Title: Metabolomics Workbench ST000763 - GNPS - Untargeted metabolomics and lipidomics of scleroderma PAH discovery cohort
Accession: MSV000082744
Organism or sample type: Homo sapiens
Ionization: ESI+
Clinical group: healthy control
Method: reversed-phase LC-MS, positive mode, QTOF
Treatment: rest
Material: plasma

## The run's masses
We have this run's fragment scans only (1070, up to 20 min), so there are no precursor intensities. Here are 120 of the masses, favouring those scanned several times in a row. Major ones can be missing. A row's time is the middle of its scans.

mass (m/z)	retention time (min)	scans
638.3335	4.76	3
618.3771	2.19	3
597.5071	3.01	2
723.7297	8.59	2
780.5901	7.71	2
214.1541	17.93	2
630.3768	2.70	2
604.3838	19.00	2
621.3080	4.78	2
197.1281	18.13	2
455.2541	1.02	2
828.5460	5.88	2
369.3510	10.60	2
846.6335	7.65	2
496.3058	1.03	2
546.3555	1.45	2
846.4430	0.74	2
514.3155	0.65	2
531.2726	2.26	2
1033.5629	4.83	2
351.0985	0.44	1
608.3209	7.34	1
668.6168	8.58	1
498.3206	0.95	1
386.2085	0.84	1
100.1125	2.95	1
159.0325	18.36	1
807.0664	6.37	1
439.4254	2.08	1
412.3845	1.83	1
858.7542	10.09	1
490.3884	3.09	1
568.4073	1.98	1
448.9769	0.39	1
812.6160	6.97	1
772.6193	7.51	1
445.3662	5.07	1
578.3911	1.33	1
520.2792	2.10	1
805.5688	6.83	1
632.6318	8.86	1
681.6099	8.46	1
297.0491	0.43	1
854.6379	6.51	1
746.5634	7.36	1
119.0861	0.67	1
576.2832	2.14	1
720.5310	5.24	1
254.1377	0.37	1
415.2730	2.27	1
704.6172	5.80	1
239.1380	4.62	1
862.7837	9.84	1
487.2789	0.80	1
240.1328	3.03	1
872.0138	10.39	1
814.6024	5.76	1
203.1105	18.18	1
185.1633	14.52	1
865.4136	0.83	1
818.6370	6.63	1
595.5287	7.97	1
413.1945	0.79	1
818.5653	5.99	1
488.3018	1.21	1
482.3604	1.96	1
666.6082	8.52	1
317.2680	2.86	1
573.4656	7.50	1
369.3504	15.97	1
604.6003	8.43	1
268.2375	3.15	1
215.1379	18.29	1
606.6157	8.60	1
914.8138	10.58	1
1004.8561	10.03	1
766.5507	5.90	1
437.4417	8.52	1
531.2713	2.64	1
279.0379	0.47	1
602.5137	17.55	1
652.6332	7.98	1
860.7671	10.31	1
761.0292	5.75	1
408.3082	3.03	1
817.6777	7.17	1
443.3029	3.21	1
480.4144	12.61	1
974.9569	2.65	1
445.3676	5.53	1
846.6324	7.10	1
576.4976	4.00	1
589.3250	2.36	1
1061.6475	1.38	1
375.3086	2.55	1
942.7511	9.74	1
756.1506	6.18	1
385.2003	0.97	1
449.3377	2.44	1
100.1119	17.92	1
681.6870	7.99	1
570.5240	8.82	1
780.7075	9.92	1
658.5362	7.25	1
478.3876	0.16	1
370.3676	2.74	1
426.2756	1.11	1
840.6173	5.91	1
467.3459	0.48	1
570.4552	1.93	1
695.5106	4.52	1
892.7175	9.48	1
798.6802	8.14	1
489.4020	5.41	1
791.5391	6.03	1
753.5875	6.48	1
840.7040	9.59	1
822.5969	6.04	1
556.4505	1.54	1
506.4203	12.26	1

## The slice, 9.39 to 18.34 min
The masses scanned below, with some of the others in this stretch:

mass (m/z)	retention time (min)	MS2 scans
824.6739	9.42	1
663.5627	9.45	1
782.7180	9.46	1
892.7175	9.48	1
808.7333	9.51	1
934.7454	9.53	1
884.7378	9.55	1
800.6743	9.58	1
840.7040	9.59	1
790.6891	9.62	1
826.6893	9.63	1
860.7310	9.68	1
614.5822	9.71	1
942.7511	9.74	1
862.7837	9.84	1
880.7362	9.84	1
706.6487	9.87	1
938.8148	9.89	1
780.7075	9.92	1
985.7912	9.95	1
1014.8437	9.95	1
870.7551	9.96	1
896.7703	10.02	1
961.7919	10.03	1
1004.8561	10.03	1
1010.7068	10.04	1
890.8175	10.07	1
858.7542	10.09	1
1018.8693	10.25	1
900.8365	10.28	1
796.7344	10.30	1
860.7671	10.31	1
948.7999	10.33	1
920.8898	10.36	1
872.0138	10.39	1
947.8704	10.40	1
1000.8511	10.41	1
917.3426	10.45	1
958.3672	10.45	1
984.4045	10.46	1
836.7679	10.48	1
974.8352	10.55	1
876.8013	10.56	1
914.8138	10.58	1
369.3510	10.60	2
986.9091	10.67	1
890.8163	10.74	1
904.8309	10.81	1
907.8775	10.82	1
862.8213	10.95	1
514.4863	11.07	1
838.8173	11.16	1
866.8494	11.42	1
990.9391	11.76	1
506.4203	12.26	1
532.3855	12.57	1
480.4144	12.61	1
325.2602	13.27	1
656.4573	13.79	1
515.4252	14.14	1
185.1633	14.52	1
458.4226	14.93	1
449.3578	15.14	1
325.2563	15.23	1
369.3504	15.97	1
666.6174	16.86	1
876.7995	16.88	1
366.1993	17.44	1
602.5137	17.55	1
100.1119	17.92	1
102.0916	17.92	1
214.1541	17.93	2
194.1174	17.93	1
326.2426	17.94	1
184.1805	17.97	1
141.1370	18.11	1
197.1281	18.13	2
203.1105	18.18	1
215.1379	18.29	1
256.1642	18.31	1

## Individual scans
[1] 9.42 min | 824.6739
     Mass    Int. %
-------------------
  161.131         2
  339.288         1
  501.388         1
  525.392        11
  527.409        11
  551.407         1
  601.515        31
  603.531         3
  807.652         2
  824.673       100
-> Ion formula probably C52H90NO6+.
Peak assignments: 525.392: C34H53O4+; 527.409: C34H55O4+; 551.407: C36H55O4+; 601.515: C39H69O4+; 603.531: C39H71O4+; 807.652: C52H87O6+ (loss of NH3); 824.673: C52H90NO6+ (precursor)

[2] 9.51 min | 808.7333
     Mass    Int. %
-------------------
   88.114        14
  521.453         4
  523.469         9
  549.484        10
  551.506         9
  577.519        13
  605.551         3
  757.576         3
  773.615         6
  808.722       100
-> Composition C50H98NO6+; not identified further. Likely class: Glycerolipids.
Peak assignments: 521.453: C33H61O4+; 523.469: C33H63O4+; 549.484: C35H65O4+; 551.506: C35H67O4+; 577.519: C37H69O4+; 605.551: C39H73O4+

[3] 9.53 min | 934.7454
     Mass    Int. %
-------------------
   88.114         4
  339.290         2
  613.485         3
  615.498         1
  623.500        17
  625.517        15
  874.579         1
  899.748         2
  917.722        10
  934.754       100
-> Likely formula C59H96O7 ([M+NH4]+, ion C59H100NO7+). Likely class: Glycerolipids.
Peak assignments: 339.290: C21H39O3+; 613.485: C39H65O5+; 615.498: C39H67O5+; 623.500: C41H67O4+; 625.517: C41H69O4+; 917.722: C59H97O7+ (loss of NH3); 934.754: C59H100NO7+ (precursor)

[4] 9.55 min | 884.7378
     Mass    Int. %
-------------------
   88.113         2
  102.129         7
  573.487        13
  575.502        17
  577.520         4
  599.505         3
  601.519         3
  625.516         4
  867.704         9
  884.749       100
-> Composition C55H98NO7+; not identified further. Likely class: Glycerolipids.
Peak assignments: 573.487: C37H65O4+; 575.502: C37H67O4+; 577.520: C37H69O4+; 599.505: C39H67O4+; 601.519: C39H69O4+; 625.516: C41H69O4+; 867.704: C55H95O7+ (loss of NH3)

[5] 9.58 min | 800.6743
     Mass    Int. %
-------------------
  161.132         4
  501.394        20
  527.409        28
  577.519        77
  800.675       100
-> Ion formula probably C50H90NO6+.
Peak assignments: 161.132: C12H17+; 501.394: C32H53O4+; 527.409: C34H55O4+; 577.519: C37H69O4+; 800.675: C50H90NO6+ (precursor)

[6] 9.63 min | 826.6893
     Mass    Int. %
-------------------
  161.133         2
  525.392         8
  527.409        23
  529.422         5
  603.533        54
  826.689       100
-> Ion formula probably C52H92NO6+.
Peak assignments: 161.133: C12H17+; 525.392: C34H53O4+; 527.409: C34H55O4+; 529.422: C34H57O4+; 603.533: C39H71O4+; 826.689: C52H92NO6+ (precursor)

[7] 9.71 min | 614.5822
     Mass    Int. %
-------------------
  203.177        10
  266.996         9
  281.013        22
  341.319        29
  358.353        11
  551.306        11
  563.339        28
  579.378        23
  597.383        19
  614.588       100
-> No confident match or formula.

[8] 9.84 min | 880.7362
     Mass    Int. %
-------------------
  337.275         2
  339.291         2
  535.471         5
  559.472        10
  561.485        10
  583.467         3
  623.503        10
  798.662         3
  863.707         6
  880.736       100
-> Ion formula probably C56H98NO6+.
Peak assignments: 337.275: C21H37O3+; 339.291: C21H39O3+; 535.471: C34H63O4+; 559.472: C36H63O4+; 561.485: C36H65O4+; 623.503: C41H67O4+; 798.662: C50H88NO6+ (loss of C6H10); 863.707: C56H95O6+ (loss of NH3); 880.736: C56H98NO6+ (precursor)

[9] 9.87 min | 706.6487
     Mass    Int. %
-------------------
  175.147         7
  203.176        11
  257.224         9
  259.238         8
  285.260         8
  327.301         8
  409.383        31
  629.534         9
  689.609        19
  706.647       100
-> Likely formula C48H80O2 ([M+NH4]+, ion C48H84NO2+).

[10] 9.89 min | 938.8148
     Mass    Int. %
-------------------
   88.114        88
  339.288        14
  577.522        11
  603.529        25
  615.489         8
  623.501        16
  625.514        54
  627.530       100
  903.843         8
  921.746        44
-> Composition C60H108NO6+; not identified further. A better scan would help confirm this.

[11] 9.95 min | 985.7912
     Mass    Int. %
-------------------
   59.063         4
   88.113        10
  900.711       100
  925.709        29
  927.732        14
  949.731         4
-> Ion formula probably C63H105N2O6+. Another ion of the same compound would help confirm this.
Peak assignments: 900.711: C58H94NO6+ (loss of C5H11N); 927.732: C60H97NO6+•

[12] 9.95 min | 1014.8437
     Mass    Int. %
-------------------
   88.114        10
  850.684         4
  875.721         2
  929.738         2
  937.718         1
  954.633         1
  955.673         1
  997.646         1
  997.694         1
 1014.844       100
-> Ion formula probably C66H112NO6+. A better scan would help confirm this.

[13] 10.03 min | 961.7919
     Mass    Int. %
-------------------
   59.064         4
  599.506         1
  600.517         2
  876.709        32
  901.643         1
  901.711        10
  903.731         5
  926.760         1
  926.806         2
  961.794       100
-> Ion formula probably C61H105N2O6+. Another ion of the same compound would help confirm this.
Peak assignments: 599.506: C39H67O4+; 876.709: C56H94NO6+ (loss of C5H11N); 901.711: C58H95NO6+•; 903.731: C58H97NO6+•; 961.794: C61H105N2O6+ (precursor)

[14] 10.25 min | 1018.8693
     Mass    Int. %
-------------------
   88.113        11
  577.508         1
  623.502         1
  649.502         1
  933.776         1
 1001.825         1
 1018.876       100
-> Ion formula probably C66H116NO6+. A better scan would help confirm this.

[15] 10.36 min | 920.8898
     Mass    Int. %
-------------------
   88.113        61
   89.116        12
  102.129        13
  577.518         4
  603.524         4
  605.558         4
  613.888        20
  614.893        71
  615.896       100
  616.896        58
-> Fragments with one fitting formula: 102.129 C6H16N+, 88.113 C5H14N+.

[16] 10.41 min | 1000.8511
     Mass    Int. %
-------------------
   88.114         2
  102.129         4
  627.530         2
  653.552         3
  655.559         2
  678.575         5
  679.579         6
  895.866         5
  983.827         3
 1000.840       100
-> Ion formula probably C60H115NNaO8+. Another ion of the same compound would help confirm this.
Peak assignments: 102.129: C6H16N+; 627.530: C39H72NaO4+; 653.552: C41H74NaO4+; 679.579: C41H77NO6+•; 895.866: C57H115O6+ (loss of C3NNaO2); 983.827: C60H112NaO8+ (loss of NH3)

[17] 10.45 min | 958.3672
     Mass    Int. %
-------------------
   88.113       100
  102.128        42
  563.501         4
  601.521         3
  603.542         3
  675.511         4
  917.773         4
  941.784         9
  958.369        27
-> Fragments with one fitting formula: 102.128 C6H16N+, 88.113 C5H14N+.

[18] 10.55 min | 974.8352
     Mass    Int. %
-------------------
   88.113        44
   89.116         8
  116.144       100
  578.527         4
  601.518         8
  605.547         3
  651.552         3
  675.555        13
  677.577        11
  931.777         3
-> Fragments with one fitting formula: 116.144 C7H18N+, 88.113 C5H14N+.

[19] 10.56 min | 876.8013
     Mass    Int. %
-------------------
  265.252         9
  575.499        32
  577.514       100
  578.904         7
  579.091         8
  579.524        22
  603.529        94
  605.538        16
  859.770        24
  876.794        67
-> Level 4: C55H106NO6+.
Peak assignments: 265.252: C18H33O+; 605.538: C38H71NO4+•; 859.770: C55H103O6+ (loss of NH3); 876.794: C55H106NO6+ (precursor)

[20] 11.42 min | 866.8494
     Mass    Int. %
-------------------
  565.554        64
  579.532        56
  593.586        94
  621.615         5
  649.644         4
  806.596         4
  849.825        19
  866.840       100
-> C55H108O5, [M+NH4]+: TG O-52:0 or an isomer (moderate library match). (ether triacylglycerol).
Peak assignments: 565.554: C37H73O3+; 593.586: C39H77O3+

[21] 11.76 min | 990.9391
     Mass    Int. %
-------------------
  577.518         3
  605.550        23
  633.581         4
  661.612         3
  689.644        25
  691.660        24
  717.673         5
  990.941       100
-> Lipid: TG 60:1 (C63H120O6, [M+NH4]+). Only the total of carbons and double bonds is known.
Peak assignments: 577.518: C37H69O4+; 605.550: C39H73O4+; 633.581: C41H77O4+; 661.612: C43H81O4+; 689.644: C45H85O4+; 691.660: C45H87O4+; 717.673: C47H89O4+; 990.941: C63H124NO6+ (precursor)

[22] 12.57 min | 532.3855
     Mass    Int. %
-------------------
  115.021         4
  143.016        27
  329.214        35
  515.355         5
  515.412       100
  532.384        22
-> Ion formula probably C28H54NO8+. A better scan would help confirm this. Some main peaks are unassigned, so the spectrum may be mixed.

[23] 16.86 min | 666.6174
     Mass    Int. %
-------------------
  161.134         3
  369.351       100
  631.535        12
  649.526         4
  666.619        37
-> [M+NH4]+ of CE 18:2, C45H76O2 (rule-based lipid annotation).
Peak assignments: 369.351: C27H45+; 666.619: C45H80NO2+ (precursor)

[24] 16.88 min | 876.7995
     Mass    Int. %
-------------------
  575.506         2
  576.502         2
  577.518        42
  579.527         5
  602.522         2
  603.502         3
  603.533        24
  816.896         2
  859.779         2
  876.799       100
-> Lipid: TG 52:2 (C55H102O6, [M+NH4]+).
Peak assignments: 575.506: C37H67O4+; 576.502: C36H66NO4+; 577.518: C37H69O4+; 603.533: C39H71O4+; 859.779: C55H103O6+ (loss of NH3); 876.799: C55H106NO6+ (precursor)

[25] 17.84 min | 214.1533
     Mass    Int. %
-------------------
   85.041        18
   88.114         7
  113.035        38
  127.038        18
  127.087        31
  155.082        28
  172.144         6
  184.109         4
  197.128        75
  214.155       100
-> Ion formula probably C10H20N3O2+.
Peak assignments: 85.041: C3H5N2O+ (loss of C7H15NO); 113.035: C4H5N2O2+ (loss of C6H15N); 127.087: C6H11N2O+ (loss of C4H9NO); 155.082: C7H11N2O2+ (loss of C3H9N); 172.144: C8H18N3O+ (loss of C2H2O); 184.109: C8H14N3O2+ (loss of C2H6); 197.128: C10H17N2O2+ (loss of NH3); 214.155: C10H20N3O2+ (precursor)

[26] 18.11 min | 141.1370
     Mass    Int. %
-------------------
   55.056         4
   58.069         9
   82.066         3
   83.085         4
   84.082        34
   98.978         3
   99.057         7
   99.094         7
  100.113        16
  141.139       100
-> Composition C8H17N2+; not identified further.
Peak assignments: 82.066: C5H8N+ (loss of C3H9N); 83.085: C6H11+ (loss of C2H6N2); 84.082: C5H10N+ (loss of C3H7N); 100.113: C6H14N+ (loss of C2H3N); 141.139: C8H17N2+ (precursor)

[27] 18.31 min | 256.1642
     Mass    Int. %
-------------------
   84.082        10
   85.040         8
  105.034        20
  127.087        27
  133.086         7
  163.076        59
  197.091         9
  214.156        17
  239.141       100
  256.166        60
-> Ion formula probably C12H22N3O3+.
Peak assignments: 84.082: C5H10N+ (loss of C7H12N2O3); 85.040: C3H5N2O+ (loss of C9H17NO2); 105.034: C7H5O+; 127.087: C6H11N2O+ (loss of C6H11NO2); 163.076: C10H11O2+; 197.091: C9H13N2O3+ (loss of C3H9N); 239.141: C12H19N2O3+ (loss of NH3); 256.166: C12H22N3O3+ (precursor)

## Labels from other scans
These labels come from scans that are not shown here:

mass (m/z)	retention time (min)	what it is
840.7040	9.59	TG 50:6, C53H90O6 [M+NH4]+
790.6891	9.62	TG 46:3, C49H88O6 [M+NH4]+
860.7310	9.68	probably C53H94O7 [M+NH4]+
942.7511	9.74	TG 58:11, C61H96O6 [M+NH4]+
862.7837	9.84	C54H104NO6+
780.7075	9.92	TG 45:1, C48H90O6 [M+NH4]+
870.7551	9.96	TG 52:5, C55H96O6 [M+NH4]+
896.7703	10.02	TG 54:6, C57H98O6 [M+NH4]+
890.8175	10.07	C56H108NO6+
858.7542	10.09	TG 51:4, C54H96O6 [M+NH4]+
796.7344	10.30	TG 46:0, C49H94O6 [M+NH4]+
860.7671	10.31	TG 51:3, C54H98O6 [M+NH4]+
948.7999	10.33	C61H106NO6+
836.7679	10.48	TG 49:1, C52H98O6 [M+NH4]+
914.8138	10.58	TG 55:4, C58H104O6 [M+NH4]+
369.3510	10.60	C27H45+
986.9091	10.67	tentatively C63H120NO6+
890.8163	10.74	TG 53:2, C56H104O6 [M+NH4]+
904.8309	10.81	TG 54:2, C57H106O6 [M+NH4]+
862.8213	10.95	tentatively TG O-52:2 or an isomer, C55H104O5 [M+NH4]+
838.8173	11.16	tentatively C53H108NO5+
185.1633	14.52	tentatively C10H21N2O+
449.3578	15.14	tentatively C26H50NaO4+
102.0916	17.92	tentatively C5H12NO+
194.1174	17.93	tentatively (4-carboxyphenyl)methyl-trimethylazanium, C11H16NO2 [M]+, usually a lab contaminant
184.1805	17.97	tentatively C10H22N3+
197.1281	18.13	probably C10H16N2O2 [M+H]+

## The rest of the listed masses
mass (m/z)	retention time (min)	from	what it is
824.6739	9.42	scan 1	tentatively C52H90NO6+
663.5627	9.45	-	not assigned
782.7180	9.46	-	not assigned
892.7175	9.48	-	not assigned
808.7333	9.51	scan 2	C50H98NO6+
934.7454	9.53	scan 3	probably C59H96O7 [M+NH4]+
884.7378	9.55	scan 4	C55H98NO7+
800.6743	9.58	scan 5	tentatively C50H90NO6+
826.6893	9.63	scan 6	tentatively C52H92NO6+
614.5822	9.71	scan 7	not assigned
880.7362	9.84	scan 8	tentatively C56H98NO6+
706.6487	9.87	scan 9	probably C48H80O2 [M+NH4]+
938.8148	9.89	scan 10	probably C60H108NO6+
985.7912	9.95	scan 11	tentatively C63H105N2O6+
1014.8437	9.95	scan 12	tentatively C66H112NO6+
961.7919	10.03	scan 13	tentatively C61H105N2O6+
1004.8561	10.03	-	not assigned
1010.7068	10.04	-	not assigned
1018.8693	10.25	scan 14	tentatively C66H116NO6+
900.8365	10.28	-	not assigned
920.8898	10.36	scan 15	not assigned
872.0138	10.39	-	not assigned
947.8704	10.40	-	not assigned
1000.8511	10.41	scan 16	tentatively C60H115NNaO8+
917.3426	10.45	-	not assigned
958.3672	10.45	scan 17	not assigned
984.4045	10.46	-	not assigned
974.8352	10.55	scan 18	not assigned
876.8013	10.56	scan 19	C55H106NO6+
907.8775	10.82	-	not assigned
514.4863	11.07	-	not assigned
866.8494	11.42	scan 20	tentatively TG O-52:0 or an isomer, C55H108O5 [M+NH4]+
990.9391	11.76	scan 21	TG 60:1, C63H120O6 [M+NH4]+
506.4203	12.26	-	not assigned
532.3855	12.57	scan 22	tentatively C28H54NO8+ (the spectrum may be mixed)
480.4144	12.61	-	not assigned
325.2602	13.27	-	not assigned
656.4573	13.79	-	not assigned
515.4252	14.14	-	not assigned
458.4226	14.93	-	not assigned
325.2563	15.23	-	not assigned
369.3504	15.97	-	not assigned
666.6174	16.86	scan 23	CE 18:2, C45H76O2 [M+NH4]+
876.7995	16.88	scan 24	TG 52:2, C55H102O6 [M+NH4]+
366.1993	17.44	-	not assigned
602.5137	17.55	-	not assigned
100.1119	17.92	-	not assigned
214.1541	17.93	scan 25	tentatively C10H20N3O2+
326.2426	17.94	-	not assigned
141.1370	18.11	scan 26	C8H17N2+
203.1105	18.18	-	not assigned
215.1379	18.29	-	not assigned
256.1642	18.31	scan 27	tentatively C12H22N3O3+